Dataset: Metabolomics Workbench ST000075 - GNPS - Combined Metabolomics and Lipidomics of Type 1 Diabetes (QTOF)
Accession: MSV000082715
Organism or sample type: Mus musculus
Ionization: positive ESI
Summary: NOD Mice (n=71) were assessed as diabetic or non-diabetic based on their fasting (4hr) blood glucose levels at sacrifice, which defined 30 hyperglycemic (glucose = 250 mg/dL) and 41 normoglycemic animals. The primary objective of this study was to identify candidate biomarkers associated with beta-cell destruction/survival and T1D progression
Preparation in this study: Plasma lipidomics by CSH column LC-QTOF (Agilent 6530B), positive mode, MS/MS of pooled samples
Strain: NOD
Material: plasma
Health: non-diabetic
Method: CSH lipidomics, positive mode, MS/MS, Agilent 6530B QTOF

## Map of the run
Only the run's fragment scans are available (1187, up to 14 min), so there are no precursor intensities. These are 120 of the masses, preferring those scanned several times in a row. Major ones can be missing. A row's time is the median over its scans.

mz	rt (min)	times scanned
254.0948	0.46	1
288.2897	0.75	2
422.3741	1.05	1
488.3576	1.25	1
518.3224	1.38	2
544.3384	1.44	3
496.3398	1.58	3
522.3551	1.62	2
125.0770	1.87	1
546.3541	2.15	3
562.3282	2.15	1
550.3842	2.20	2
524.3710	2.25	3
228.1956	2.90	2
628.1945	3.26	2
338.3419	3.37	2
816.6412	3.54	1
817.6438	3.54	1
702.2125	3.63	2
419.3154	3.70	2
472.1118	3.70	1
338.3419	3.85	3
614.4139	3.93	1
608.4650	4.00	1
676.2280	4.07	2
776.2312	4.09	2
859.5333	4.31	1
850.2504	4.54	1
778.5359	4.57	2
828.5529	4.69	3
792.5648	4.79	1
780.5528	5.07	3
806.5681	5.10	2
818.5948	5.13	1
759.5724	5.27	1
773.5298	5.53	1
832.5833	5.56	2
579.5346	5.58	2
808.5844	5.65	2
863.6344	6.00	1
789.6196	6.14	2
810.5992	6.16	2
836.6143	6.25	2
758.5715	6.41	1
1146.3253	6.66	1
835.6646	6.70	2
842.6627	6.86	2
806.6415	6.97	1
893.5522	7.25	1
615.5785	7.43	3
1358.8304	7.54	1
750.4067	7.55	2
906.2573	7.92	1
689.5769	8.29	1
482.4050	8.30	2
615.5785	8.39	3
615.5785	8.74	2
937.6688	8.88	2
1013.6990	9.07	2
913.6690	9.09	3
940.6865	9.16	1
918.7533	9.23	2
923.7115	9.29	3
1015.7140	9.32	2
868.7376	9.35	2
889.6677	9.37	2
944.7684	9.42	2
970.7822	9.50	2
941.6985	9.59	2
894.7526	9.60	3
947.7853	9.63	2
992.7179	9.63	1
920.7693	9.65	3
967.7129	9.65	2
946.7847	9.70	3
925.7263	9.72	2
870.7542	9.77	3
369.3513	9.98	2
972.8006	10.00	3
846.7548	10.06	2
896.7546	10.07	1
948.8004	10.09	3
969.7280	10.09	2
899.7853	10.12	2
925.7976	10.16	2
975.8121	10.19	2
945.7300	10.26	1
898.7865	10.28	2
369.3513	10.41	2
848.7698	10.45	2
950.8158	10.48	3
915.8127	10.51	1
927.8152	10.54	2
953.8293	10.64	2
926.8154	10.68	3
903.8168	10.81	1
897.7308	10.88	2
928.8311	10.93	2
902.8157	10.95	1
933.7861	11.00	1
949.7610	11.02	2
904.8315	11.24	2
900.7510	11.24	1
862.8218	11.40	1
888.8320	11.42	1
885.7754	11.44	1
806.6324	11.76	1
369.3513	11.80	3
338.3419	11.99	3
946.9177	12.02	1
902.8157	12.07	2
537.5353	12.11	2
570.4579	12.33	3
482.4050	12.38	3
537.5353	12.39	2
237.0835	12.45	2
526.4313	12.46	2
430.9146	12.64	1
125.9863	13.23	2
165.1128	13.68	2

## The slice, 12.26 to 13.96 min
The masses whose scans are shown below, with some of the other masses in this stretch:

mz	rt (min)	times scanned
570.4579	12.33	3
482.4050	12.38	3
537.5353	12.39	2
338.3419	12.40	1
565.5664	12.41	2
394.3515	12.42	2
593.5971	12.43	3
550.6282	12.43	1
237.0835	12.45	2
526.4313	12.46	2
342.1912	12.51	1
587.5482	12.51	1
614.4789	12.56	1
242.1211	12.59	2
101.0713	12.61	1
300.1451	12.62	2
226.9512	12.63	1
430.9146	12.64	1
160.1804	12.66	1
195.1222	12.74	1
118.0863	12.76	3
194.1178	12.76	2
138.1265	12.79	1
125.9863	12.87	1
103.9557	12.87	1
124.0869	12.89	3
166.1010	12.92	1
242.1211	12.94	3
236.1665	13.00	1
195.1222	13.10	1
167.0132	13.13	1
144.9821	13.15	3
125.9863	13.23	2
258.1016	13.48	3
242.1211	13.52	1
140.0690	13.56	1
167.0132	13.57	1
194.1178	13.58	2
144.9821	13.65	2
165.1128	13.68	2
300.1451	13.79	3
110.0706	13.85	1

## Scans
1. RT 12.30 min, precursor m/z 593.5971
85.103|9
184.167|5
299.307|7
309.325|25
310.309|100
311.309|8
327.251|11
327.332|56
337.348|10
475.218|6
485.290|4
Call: Ion formula C38H77N2O2+; adduct and structure open. A better scan would help confirm this. Confidence 0.92.
Ranked candidates for C38H76N2O2 [M+H]+: CCCCCCCCCCCCCCCCCC(=O)NCCNC(=O)CCCCCCCCCCCCCCCCC: 31%; CC(C)CCCCCCCCCCCCCCC(=O)NCCNC(=O)CCCCCCCCCCCCCCC(C)C: 11%; none of these: 58%
Annotated peaks: m/z 309.325 C20H41N2+; m/z 310.309 C20H40NO+

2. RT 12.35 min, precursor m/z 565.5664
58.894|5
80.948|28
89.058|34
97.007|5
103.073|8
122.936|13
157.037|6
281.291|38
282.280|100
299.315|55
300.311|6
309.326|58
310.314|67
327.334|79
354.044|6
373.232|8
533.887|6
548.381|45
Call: Best ion formula, uncertain: C36H73N2O2+.

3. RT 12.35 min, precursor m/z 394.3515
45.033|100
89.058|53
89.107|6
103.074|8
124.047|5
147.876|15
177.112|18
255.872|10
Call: Low-mass fragments fit 89.107 C4H13N2+, 45.033 C2H5O+.

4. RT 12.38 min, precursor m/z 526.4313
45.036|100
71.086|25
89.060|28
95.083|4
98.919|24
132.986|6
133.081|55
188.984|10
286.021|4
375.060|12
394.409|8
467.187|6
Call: Best ion formula, uncertain: C27H60NO8+. A better scan would help confirm this. Some main peaks are unassigned, so the spectrum may be mixed.

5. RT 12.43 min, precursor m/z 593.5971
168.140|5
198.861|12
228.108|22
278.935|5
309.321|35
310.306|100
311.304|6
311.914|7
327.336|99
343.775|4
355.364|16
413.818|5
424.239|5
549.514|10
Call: Ion formula C38H77N2O2+; adduct and structure open. A better scan would help confirm this. Some main peaks are unassigned, so the spectrum may be mixed.

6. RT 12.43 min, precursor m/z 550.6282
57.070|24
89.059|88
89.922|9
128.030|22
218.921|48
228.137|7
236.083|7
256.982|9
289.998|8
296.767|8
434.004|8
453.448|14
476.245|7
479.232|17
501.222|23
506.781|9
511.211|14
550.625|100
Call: Low-mass fragments fit 89.059 C4H9O2+, 57.070 C4H9+.

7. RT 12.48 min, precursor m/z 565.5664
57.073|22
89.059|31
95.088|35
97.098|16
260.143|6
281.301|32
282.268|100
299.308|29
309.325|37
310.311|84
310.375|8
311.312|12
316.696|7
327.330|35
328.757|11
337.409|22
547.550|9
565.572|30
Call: Ion formula C36H73N2O2+; adduct and structure open. Confidence 0.92.
Ranked candidates for C36H72N2O2 [M+H]+: N-[2-(hexadecanoylamino)ethyl]octadecanamide, CCCCCCCCCCCCCCCCCC(=O)NCCNC(=O)CCCCCCCCCCCCCCC: 31%; N-[4-(hexadecanoylamino)butyl]hexadecanamide, CCCCCCCCCCCCCCCC(=O)NCCCCNC(=O)CCCCCCCCCCCCCCC: 20%; none of these: 49%
Annotated peaks: m/z 309.325 C20H41N2+; m/z 310.311 C20H40NO+; m/z 565.572 C36H73N2O2+ (precursor)

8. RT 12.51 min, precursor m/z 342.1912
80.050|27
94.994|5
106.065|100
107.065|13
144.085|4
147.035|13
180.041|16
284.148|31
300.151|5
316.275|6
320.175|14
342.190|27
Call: Low-mass fragments fit 106.065 C7H8N+, 80.050 C5H6N+. Tentative formulas, best first: C17H28NO6+, score 0.52.

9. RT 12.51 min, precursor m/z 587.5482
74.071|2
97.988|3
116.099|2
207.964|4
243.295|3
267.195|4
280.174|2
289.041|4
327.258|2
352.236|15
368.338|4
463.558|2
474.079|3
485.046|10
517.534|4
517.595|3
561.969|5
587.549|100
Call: Best ion formula, uncertain: C36H72N2NaO2+. Another ion of the same compound would help confirm this.

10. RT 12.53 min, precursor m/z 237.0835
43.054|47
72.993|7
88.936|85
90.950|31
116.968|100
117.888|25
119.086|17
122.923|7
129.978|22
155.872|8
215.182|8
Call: Low-mass fragments fit 72.993 C2HO3+, 43.054 C3H7+.

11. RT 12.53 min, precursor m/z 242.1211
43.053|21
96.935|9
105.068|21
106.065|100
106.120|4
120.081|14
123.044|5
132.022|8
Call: Best ion formula, uncertain: C12H20NO2S+. A better scan would help confirm this. Confidence 0.69.
Annotated peaks: m/z 43.053 C3H7+; m/z 106.065 C7H8N+; m/z 120.081 C8H10N+; m/z 123.044 C7H7O2+

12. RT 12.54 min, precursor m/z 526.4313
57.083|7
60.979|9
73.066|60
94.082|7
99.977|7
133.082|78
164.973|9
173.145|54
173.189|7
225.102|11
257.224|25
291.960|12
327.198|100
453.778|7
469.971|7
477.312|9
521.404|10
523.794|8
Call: Best ion formula, uncertain: C27H60NO8+. A better scan would help confirm this. Some main peaks are unassigned, so the spectrum may be mixed.

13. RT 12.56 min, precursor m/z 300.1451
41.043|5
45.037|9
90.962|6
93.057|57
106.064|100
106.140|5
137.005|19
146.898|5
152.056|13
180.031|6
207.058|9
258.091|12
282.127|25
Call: Low-mass fragments fit 106.064 C7H8N+. Tentative formulas, best first: C14H22NO6+, score 0.09.

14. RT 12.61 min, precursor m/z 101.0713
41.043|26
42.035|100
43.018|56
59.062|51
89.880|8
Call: Best ion formula, uncertain: C4H9N2O+. The call may need more than this one scan.

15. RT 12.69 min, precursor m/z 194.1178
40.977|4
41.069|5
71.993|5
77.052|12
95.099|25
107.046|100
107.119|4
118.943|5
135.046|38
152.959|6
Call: Best ion formula, uncertain: C11H16NO2+. Some main peaks are unassigned, so the spectrum may be mixed.

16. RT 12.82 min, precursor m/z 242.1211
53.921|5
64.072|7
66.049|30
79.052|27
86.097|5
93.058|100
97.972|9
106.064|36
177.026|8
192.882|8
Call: Best ion formula, uncertain: C12H20NO2S+. A better scan would help confirm this. Confidence 0.72.
Annotated peaks: m/z 86.097 C5H12N+; m/z 93.058 C6H7N+•

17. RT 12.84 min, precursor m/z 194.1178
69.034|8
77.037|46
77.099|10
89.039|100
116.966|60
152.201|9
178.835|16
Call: Ion formula C11H16NO2+; adduct and structure open.

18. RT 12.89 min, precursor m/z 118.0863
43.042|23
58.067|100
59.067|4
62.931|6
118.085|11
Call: Best ion formula, uncertain: C5H12NO2+. Some main peaks are unassigned, so the spectrum may be mixed.

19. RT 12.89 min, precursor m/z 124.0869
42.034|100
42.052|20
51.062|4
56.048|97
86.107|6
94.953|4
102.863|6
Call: Ion formula C6H10N3+; adduct and structure open.

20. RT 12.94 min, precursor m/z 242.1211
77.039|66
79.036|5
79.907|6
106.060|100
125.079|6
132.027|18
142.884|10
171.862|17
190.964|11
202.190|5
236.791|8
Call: Best ion formula, uncertain: C12H20NO2S+. A better scan would help confirm this. Some main peaks are unassigned, so the spectrum may be mixed.

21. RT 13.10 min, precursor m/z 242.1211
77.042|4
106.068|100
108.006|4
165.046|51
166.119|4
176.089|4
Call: Best ion formula, uncertain: C12H20NO2S+. Confidence 0.51. Class: Benzene and substituted derivatives.
Annotated peaks: m/z 77.042 C3H9S+; m/z 106.068 C4H12NS+

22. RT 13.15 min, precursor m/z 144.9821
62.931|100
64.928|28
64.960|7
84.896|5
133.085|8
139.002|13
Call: Reads as inorganic or metal-containing ion. Confidence 0.65.

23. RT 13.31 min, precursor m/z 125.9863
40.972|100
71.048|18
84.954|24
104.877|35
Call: Reads as inorganic or metal-containing ion. Confidence 0.65.

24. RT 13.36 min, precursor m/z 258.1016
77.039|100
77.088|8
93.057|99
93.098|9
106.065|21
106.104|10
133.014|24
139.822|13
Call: Low-mass fragments fit 106.065 C7H8N+, 77.039 C6H5+.

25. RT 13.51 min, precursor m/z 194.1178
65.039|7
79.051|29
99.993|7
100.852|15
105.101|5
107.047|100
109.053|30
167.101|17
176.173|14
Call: Ion formula C11H16NO2+; adduct and structure open. Some main peaks are unassigned, so the spectrum may be mixed.

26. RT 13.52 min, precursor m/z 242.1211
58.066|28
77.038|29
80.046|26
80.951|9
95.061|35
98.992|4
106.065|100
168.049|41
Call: Low-mass fragments fit 106.065 C7H8N+, 77.038 C6H5+.

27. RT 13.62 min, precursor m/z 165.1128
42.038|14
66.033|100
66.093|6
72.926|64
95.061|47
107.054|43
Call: Low-mass fragments fit 95.061 C5H7N2+, 66.033 C4H4N+.

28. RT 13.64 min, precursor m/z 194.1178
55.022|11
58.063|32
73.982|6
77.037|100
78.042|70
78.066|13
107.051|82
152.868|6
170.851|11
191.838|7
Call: Ion formula C11H16NO2+; adduct and structure open. Some main peaks are unassigned, so the spectrum may be mixed.

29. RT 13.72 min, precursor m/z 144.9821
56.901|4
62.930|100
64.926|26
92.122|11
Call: Reads as inorganic or metal-containing ion. Confidence 0.65.

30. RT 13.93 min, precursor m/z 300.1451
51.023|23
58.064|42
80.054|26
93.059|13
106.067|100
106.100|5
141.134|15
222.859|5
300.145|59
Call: Low-mass fragments fit 58.064 C3H8N+, 51.023 C4H3+.

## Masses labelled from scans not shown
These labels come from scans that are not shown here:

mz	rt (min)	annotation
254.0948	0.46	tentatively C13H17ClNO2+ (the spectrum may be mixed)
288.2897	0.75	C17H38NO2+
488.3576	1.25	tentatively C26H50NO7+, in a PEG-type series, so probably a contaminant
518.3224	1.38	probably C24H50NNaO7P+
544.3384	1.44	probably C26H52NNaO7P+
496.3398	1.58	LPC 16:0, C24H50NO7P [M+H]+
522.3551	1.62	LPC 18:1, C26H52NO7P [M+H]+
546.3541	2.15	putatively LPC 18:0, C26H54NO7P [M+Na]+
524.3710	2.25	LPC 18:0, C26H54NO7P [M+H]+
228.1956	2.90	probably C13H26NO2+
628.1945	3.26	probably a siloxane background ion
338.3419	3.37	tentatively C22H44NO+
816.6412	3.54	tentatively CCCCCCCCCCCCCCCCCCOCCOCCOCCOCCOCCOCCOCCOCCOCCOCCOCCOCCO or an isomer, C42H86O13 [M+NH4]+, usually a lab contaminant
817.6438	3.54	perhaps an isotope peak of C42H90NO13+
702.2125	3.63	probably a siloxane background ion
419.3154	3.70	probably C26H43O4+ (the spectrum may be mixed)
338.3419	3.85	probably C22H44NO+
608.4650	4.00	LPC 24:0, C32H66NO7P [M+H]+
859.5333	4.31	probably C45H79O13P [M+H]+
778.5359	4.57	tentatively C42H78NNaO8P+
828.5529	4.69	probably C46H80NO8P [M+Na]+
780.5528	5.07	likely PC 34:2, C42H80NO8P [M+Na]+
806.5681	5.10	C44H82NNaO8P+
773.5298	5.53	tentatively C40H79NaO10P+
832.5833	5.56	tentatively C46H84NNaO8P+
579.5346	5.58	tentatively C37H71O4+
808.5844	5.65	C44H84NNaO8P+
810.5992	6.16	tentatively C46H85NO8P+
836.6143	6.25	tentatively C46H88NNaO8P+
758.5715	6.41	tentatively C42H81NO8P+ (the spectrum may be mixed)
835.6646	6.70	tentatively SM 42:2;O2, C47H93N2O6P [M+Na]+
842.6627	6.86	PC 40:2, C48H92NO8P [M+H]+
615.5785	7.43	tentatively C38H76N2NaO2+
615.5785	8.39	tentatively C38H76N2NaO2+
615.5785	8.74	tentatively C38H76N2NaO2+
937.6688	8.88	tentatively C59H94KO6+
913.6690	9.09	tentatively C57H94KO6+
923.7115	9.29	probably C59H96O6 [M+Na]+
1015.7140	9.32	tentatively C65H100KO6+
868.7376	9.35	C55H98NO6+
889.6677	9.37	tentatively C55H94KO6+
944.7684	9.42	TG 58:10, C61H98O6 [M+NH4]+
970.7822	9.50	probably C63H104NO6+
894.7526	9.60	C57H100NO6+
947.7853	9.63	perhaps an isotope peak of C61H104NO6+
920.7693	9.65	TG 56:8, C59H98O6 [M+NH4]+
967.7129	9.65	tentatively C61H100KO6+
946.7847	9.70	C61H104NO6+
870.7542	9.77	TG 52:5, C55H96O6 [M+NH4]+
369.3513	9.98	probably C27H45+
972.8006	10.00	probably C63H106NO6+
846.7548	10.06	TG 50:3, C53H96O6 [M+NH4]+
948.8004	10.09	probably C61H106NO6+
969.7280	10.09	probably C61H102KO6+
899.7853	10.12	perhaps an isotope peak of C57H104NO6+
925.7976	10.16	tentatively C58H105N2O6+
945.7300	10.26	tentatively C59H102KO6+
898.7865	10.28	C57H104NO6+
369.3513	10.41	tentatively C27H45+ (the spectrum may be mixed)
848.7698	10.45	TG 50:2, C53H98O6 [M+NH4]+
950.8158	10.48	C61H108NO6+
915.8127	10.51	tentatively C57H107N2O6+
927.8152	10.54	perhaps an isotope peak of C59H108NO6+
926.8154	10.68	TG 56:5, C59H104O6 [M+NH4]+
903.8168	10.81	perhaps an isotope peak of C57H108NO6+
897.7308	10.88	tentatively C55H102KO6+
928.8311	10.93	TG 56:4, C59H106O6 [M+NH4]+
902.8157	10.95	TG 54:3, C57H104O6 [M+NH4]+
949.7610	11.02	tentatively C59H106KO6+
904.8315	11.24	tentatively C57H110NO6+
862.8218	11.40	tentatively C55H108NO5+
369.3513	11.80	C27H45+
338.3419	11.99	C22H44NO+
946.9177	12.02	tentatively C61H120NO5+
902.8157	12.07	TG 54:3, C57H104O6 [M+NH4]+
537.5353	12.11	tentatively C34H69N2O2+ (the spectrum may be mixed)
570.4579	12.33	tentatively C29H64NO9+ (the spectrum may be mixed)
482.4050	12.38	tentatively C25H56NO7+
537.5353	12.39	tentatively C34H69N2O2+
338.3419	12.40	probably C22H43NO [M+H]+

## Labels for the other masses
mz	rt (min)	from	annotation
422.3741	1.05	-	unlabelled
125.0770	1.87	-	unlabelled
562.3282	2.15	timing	probably [M+K]+ of the molecule that gives 546.3541 (putatively LPC 18:0)
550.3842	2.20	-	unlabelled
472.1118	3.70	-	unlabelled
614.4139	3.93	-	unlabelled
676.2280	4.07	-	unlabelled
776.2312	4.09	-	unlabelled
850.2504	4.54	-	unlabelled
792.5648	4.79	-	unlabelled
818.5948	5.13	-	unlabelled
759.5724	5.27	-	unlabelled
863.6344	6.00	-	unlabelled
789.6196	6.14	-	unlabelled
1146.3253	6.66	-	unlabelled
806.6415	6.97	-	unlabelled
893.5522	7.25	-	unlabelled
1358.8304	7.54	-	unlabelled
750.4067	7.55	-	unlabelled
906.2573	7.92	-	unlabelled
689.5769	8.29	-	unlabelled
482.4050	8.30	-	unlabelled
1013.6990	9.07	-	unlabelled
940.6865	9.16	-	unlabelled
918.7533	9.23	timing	probably [M+NH4]+ of the molecule that gives 923.7115 (C59H96O6)
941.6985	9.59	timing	probably [M+K]+ of the molecule that gives 920.7693 (TG 56:8)
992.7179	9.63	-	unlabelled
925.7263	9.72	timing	probably [M+Na]+ of the molecule that gives 920.7693 (TG 56:8)
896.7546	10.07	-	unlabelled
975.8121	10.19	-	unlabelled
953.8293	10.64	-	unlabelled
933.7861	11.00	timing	probably [M+Na]+ of the molecule that gives 928.8311 (TG 56:4)
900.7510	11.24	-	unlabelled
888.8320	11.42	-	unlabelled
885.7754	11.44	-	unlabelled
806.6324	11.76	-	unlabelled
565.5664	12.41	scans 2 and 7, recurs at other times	tentatively C36H73N2O2+ (perhaps background, or a peak's tail)
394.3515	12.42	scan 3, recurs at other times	unlabelled (perhaps background, or a peak's tail)
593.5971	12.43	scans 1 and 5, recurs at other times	probably C38H77N2O2+ (perhaps background, or a peak's tail)
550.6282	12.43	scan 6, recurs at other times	unlabelled (perhaps background, or a peak's tail)
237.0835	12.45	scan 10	unlabelled
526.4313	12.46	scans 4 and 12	tentatively C27H60NO8+ (the spectrum may be mixed)
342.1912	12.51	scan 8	unlabelled
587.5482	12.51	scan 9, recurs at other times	tentatively C36H72N2NaO2+ (perhaps background, or a peak's tail)
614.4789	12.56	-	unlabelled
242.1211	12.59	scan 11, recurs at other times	tentatively C12H20NO2S+ (perhaps background, or a peak's tail)
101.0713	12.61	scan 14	tentatively C4H9N2O+
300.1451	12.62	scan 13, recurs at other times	unlabelled (perhaps background, or a peak's tail)
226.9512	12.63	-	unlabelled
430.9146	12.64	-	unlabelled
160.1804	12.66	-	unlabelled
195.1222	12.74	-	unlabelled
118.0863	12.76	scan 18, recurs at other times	tentatively C5H12NO2+ (the spectrum may be mixed) (perhaps background, or a peak's tail)
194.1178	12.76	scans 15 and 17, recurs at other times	tentatively C11H16NO2+ (the spectrum may be mixed) (perhaps background, or a peak's tail)
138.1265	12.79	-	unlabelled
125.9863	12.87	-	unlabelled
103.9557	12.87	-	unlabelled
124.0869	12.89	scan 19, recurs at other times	probably C6H10N3+ (perhaps background, or a peak's tail)
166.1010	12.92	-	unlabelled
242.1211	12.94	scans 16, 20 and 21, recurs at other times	tentatively C12H20NO2S+ (perhaps background, or a peak's tail)
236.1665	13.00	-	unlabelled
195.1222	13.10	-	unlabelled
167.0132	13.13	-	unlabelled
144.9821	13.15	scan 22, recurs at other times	probably an inorganic or metal-containing ion (perhaps background, or a peak's tail)
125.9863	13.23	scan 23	probably an inorganic or metal-containing ion
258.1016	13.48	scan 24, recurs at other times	unlabelled (perhaps background, or a peak's tail)
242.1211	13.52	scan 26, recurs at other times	unlabelled (perhaps background, or a peak's tail)
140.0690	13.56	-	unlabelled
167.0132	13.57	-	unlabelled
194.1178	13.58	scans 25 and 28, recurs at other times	probably C11H16NO2+ (the spectrum may be mixed) (perhaps background, or a peak's tail)
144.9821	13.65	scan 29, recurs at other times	probably an inorganic or metal-containing ion (perhaps background, or a peak's tail)
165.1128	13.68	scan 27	unlabelled
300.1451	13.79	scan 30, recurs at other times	unlabelled (perhaps background, or a peak's tail)
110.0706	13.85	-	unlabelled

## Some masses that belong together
- At 2.15 min, 2 masses probably come from one molecule, putatively LPC 18:0 (C26H54NO7P): 546.3541 [M+Na]+ and 562.3282 [M+K]+.
- At 9.29 min, 2 masses probably come from one molecule, C59H96O6: 923.7115 [M+Na]+ and 918.7533 [M+NH4]+.
- At 9.65 min, 3 masses probably come from one molecule, TG 56:8 (C59H98O6): 920.7693 [M+NH4]+, 925.7263 [M+Na]+ and 941.6985 [M+K]+.
- At 10.93 min, 2 masses probably come from one molecule, TG 56:4 (C59H106O6): 928.8311 [M+NH4]+ and 933.7861 [M+Na]+.